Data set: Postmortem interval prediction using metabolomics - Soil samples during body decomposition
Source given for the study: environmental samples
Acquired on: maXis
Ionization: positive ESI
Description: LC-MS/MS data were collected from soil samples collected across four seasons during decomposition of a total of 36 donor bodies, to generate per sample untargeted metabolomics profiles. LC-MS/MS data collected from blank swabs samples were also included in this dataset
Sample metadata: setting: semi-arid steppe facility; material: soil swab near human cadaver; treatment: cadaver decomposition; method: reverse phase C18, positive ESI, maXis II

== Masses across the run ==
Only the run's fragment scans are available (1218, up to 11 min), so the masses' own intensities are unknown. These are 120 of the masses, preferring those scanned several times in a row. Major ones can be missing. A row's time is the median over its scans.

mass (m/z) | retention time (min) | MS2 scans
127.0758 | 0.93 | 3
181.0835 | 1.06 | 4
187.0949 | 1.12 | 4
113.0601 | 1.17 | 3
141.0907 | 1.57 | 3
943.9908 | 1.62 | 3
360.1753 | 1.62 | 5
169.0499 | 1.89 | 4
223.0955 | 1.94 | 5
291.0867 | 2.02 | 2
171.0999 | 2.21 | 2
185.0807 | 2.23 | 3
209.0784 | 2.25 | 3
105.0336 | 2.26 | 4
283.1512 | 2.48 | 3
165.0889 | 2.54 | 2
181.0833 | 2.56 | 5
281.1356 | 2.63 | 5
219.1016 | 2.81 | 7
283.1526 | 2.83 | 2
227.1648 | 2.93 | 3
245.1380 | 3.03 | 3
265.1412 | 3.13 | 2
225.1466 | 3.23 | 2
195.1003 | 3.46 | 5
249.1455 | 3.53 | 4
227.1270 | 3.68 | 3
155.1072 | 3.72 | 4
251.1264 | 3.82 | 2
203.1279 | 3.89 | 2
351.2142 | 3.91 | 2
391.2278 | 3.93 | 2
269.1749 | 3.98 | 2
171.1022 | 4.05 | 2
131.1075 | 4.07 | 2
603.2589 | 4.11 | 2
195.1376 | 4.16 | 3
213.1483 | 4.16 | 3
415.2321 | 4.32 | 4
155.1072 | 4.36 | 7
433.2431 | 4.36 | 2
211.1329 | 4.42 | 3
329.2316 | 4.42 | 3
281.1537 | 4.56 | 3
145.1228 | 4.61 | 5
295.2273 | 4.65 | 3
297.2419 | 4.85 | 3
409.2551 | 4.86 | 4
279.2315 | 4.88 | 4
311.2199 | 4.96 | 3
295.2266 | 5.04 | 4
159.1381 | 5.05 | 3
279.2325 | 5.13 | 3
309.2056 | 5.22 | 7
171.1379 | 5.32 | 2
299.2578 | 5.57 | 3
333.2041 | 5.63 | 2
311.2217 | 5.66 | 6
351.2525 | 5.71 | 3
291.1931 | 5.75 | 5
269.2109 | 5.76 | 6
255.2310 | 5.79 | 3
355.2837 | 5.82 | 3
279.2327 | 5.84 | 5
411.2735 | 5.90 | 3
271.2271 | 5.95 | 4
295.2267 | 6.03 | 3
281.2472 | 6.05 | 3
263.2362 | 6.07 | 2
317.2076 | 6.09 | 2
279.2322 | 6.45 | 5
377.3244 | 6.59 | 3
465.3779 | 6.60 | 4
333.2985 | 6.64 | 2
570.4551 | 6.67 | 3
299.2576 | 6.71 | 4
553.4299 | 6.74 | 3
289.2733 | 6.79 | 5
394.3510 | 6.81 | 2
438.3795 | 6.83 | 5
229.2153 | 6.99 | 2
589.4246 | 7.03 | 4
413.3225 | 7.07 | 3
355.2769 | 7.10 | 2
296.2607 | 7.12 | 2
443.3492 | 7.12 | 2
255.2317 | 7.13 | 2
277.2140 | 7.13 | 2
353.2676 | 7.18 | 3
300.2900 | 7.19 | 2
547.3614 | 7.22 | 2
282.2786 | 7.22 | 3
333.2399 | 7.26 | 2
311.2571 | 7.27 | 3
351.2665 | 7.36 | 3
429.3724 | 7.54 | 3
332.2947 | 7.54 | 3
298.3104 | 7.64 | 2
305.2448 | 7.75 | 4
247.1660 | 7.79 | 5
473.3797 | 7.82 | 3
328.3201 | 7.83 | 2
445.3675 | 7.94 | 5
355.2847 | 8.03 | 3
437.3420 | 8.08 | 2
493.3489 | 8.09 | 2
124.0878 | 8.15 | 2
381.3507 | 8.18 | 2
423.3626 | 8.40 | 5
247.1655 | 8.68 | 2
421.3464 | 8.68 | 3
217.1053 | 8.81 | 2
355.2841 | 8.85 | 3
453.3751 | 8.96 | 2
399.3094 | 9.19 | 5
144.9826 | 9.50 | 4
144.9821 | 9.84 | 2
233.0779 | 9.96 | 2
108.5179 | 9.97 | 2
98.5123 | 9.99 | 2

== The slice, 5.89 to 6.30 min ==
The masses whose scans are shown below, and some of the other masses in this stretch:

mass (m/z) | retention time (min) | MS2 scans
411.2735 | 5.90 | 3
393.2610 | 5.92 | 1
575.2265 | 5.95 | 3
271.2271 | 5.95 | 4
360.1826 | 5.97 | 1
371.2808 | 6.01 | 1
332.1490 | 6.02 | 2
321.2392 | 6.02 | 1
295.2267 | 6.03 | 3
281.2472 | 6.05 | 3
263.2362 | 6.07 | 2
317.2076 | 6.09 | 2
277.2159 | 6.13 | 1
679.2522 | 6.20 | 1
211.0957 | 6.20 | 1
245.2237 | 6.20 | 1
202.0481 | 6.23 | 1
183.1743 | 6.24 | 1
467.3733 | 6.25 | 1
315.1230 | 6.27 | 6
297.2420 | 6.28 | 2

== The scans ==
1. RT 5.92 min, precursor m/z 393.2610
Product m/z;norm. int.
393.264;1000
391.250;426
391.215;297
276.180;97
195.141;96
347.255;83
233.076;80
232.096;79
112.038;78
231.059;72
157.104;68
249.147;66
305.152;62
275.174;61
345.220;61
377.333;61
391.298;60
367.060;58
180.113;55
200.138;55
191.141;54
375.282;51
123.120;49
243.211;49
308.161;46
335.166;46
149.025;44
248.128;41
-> Ion formula probably C21H38NaO5+. This ion alone may not settle the call.

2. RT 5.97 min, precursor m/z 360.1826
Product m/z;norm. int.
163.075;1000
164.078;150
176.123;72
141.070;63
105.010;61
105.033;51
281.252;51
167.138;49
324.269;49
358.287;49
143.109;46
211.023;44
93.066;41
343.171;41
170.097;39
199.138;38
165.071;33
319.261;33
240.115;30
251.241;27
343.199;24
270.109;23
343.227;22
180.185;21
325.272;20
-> Tentatively Di(propylene glycol) dibenzoate, CC(COCC(C)OC(=O)c1ccccc1)OC(=O)c1ccccc1 or a related isomer (C20H22O5, [M+NH4]+). This scan alone may not settle the call. Confidence 0.60.
Structure candidates for C20H22O5 [M+NH4]+, most likely first: Di(propylene glycol) dibenzoate, CC(COCC(C)OC(=O)c1ccccc1)OC(=O)c1ccccc1, p=0.26; 2-(2-benzoyloxypropoxy)propyl benzoate, CC(COC(=O)c1ccccc1)OCC(C)OC(=O)c1ccccc1, p=0.09; 2-(1-benzoyloxypropan-2-yloxy)propyl benzoate, CC(COC(=O)c1ccccc1)OC(C)COC(=O)c1ccccc1, p=0.08; 3-(3-benzoyloxypropoxy)propyl benzoate, O=C(OCCCOCCCOC(=O)c1ccccc1)c1ccccc1, p=0.06; something else, p=0.51
Fragment ions: 163.075 C10H11O2+ loss of C10H15NO3; 141.070 C11H9+; 105.033 C7H5O+

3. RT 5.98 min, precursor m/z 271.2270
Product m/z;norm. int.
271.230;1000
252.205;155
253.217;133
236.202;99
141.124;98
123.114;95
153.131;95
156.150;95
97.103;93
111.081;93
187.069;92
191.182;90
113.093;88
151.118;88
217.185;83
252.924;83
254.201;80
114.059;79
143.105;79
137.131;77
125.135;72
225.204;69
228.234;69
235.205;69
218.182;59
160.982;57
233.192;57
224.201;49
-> Ion formula probably C16H31O3+. This scan alone may not settle the call.

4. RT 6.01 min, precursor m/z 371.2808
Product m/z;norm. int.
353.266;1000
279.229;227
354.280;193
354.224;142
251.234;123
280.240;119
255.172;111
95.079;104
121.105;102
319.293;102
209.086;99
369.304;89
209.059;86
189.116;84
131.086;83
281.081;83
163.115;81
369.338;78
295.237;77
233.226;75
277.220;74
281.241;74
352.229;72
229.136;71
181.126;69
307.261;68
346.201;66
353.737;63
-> Ion formula probably C21H39O5+. This scan alone may not settle the call. Confidence 0.73.
Fragment ions: 353.266 C21H37O4+ loss of H2O; 307.261 C20H35O2+ loss of CH2O2 + H2O; 279.229 C18H31O2+ loss of C3H8O3; 255.172 C18H23O+; 251.234 C17H31O+ loss of C4H8O4; 233.226 C17H29+ loss of C4H10O5; 131.086 C10H11+

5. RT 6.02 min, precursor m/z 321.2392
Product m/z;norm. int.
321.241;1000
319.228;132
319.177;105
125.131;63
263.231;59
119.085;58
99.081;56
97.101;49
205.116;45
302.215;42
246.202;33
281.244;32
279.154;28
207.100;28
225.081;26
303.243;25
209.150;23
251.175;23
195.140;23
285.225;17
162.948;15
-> Low-mass fragments fit 125.131 C9H17+, 97.101 C7H13+.

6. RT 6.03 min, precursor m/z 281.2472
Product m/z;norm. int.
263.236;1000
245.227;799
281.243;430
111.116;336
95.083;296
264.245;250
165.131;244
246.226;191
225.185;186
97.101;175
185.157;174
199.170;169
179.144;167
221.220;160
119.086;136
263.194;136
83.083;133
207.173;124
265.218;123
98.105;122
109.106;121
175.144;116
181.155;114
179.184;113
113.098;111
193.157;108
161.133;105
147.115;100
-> Ion formula C18H33O2+; adduct and structure open. Confidence 0.99.
Fragment ions: 265.218 C17H29O2+ loss of CH4; 263.236 C18H31O+ loss of H2O; 245.227 C18H29+ loss of 2 H2O; 225.185 C14H25O2+ loss of C4H8; 207.173 C14H23O+ loss of C4H10O; 199.170 C12H23O2+ loss of C6H10; 193.157 C13H21O+ loss of C5H12O; 179.144 C12H19O+ loss of C6H14O; 119.086 C9H11+; 113.098 C7H13O+ loss of C11H20O; 111.116 C8H15+ loss of C10H18O2; 97.101 C7H13+ loss of C11H20O2

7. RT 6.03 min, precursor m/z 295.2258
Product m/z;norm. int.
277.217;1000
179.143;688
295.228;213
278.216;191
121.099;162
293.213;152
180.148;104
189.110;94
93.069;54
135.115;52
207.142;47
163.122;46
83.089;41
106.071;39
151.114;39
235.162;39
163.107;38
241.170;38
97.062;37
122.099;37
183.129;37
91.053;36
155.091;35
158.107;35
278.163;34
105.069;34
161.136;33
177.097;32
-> Likely formula C18H30O3 ([M+H]+, ion C18H31O3+). Confidence 1.00.
Fragment ions: 295.228 C18H31O3+ precursor; 277.217 C18H29O2+ loss of H2O; 179.143 C12H19O+ loss of C6H12O2; 135.115 C10H15+ loss of C8H16O3; 93.069 C7H9+

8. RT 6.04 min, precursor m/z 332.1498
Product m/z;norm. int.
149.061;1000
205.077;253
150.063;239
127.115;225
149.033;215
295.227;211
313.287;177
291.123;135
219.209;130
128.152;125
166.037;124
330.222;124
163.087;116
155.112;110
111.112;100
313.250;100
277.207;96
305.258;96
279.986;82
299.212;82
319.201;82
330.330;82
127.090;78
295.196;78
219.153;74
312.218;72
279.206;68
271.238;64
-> Ion formula probably C18H22NO5+.

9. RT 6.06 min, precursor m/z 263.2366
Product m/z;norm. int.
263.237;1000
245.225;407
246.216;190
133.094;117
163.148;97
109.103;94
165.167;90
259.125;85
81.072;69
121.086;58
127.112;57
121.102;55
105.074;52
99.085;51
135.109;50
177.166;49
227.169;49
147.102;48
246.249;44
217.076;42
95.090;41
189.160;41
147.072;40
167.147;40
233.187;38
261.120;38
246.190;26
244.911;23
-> Ion formula C18H31O+; adduct and structure open.

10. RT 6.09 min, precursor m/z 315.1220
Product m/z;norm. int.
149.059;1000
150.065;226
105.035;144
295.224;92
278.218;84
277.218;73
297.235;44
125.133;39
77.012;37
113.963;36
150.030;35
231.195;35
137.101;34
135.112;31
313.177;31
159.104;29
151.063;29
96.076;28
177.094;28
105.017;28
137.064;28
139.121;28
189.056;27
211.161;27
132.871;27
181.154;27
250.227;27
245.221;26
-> Tentatively Diethylene glycol dibenzoate, O=C(OCCOCCOC(=O)c1ccccc1)c1ccccc1 or a related isomer (C18H18O5, [M+H]+). Confidence 0.58.
Structure candidates for C18H18O5 [M+H]+, most likely first: Diethylene glycol dibenzoate, O=C(OCCOCCOC(=O)c1ccccc1)c1ccccc1, p=0.43; something else, p=0.57
Fragment ions: 149.059 C9H9O2+ loss of C9H10O3; 105.035 C7H5O+

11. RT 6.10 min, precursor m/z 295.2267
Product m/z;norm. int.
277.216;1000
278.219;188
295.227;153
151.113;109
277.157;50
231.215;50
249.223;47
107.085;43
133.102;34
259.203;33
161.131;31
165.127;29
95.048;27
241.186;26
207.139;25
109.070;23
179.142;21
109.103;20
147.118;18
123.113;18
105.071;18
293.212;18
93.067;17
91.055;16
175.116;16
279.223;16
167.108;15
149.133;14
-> Ion formula C18H31O3+; adduct and structure open. Confidence 0.99.
Fragment ions: 295.227 C18H31O3+ precursor; 277.216 C18H29O2+ loss of H2O; 249.223 C17H29O+ loss of CH2O2; 151.113 C10H15O+ loss of C8H16O2; 107.085 C8H11+ loss of C10H20O3

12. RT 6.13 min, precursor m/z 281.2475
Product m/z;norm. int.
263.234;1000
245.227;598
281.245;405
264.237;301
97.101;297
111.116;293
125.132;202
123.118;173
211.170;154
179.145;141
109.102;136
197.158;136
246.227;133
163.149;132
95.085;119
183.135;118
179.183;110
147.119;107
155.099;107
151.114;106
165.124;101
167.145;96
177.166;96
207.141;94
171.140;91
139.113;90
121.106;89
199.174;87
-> Ion formula C18H33O2+; adduct and structure open. Confidence 0.99.
Fragment ions: 281.245 C18H33O2+ precursor; 263.234 C18H31O+ loss of H2O; 245.227 C18H29+ loss of 2 H2O; 211.170 C13H23O2+ loss of C5H10; 179.145 C12H19O+ loss of C6H14O; 177.166 C13H21+ loss of C5H12O2; 163.149 C12H19+ loss of C6H14O2; 139.113 C9H15O+ loss of C9H18O; 125.132 C9H17+ loss of C9H16O2; 123.118 C9H15+ loss of C9H18O2; 111.116 C8H15+ loss of C10H18O2; 109.102 C8H13+ loss of C10H20O2; 97.101 C7H13+ loss of C11H20O2; 95.085 C7H11+ loss of C11H22O2

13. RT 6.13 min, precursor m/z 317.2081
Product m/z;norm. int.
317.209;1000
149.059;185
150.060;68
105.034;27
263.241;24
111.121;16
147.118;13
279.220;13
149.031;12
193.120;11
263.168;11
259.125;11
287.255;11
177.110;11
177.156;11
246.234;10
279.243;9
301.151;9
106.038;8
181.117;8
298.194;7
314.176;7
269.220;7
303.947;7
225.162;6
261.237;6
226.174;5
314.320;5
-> Elutes with scan 7, and together they fit one molecule, C18H30O3, as [M+H]+ there and [M+Na]+ here. That would make the ion C18H30NaO3+.
Fragment ions: 317.209 C18H30NaO3+ precursor; 147.118 C11H15+ loss of C7H15NaO3; 105.034 C7H5O+

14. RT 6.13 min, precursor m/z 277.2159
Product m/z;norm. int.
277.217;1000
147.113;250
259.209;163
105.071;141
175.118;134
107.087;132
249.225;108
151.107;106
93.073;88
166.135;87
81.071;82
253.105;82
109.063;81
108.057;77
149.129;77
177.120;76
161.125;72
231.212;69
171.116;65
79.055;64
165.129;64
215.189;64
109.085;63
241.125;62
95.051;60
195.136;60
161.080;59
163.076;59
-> Ion formula C18H29O2+; adduct and structure open.

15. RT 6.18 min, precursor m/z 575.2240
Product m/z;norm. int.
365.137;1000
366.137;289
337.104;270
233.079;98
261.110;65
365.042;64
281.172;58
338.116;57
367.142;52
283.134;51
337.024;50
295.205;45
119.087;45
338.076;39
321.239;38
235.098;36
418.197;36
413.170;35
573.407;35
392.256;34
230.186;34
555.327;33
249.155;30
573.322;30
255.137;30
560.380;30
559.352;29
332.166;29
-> Likely formula C31H36O9 ([M+Na]+, ion C31H36NaO9+). This scan alone may not settle the call. Confidence 0.74.
Fragment ions: 283.134 C18H19O3+; 119.087 C9H11+

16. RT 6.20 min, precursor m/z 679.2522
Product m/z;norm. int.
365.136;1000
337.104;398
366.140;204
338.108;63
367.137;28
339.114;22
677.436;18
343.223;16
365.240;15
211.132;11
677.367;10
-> Ranked ion formulas (unconfirmed): C40H39O10+ 0.17.

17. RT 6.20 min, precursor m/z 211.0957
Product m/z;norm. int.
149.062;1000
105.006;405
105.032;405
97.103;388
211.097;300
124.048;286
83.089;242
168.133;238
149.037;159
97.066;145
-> Ion formula C11H15O4+; adduct and structure open. This scan alone may not settle the call. Much of the strong signal is not assigned to this ion.

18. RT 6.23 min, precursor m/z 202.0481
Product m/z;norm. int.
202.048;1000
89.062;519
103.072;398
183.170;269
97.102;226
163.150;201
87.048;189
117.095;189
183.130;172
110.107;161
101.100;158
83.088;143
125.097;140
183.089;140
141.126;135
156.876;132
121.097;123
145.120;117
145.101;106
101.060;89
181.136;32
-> Low-mass fragments fit 89.062 C4H9O2+. Possible markers: 89.062 (polyethylene glycol unit).

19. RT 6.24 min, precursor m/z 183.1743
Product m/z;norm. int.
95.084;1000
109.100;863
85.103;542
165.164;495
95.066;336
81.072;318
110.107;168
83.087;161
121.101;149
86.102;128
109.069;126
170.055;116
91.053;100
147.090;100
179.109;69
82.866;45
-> Tentatively Dodecanoic acid, CCCCCCCCCCCC(=O)O or a related isomer (C12H24O2, [M+H-H2O]+). Confidence 0.60.
Fragment ions: 165.164 C12H21+ loss of H2O; 121.101 C9H13+; 109.100 C8H13+ loss of C4H10O; 95.084 C7H11+ loss of C5H12O; 85.103 C6H13+ loss of C6H10O

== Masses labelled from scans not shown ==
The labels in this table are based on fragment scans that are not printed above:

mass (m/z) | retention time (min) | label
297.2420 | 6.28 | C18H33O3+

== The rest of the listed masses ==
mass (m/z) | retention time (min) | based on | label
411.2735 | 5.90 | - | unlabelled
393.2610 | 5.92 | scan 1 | tentatively C21H38NaO5+
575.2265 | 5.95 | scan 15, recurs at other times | probably C31H36O9 [M+Na]+ (perhaps background, or a peak's tail)
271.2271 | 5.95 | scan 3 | tentatively C16H31O3+
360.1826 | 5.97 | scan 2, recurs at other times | tentatively Di(propylene glycol) dibenzoate or an isomer, C20H22O5 [M+NH4]+, usually a lab contaminant (perhaps background, or a peak's tail)
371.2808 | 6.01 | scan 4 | tentatively C21H39O5+
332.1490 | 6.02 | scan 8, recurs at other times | tentatively C18H22NO5+ (perhaps background, or a peak's tail)
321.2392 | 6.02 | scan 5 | unlabelled
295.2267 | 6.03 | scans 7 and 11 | probably C18H30O3 [M+H]+
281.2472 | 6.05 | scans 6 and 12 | C18H33O2+
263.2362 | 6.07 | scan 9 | probably C18H31O+
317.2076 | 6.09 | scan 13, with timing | probably [M+Na]+ of the molecule that gives 295.2267 (C18H30O3)
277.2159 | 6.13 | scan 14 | probably C18H29O2+
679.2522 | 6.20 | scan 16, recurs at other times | unlabelled (perhaps background, or a peak's tail)
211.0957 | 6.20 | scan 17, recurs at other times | probably C11H15O4+ (the spectrum may be mixed) (perhaps background, or a peak's tail)
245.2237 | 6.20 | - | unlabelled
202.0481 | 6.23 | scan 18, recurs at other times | unlabelled (perhaps background, or a peak's tail)
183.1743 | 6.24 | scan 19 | tentatively Dodecanoic acid or an isomer, C12H24O2 [M+H-H2O]+
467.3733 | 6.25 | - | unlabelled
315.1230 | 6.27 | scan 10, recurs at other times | tentatively Diethylene glycol dibenzoate or an isomer, C18H18O5 [M+H]+, usually a lab contaminant (perhaps background, or a peak's tail)

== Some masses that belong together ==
- At 6.03 min, 2 masses probably come from one molecule, C18H30O3: 295.2267 [M+H]+ and 317.2076 [M+Na]+.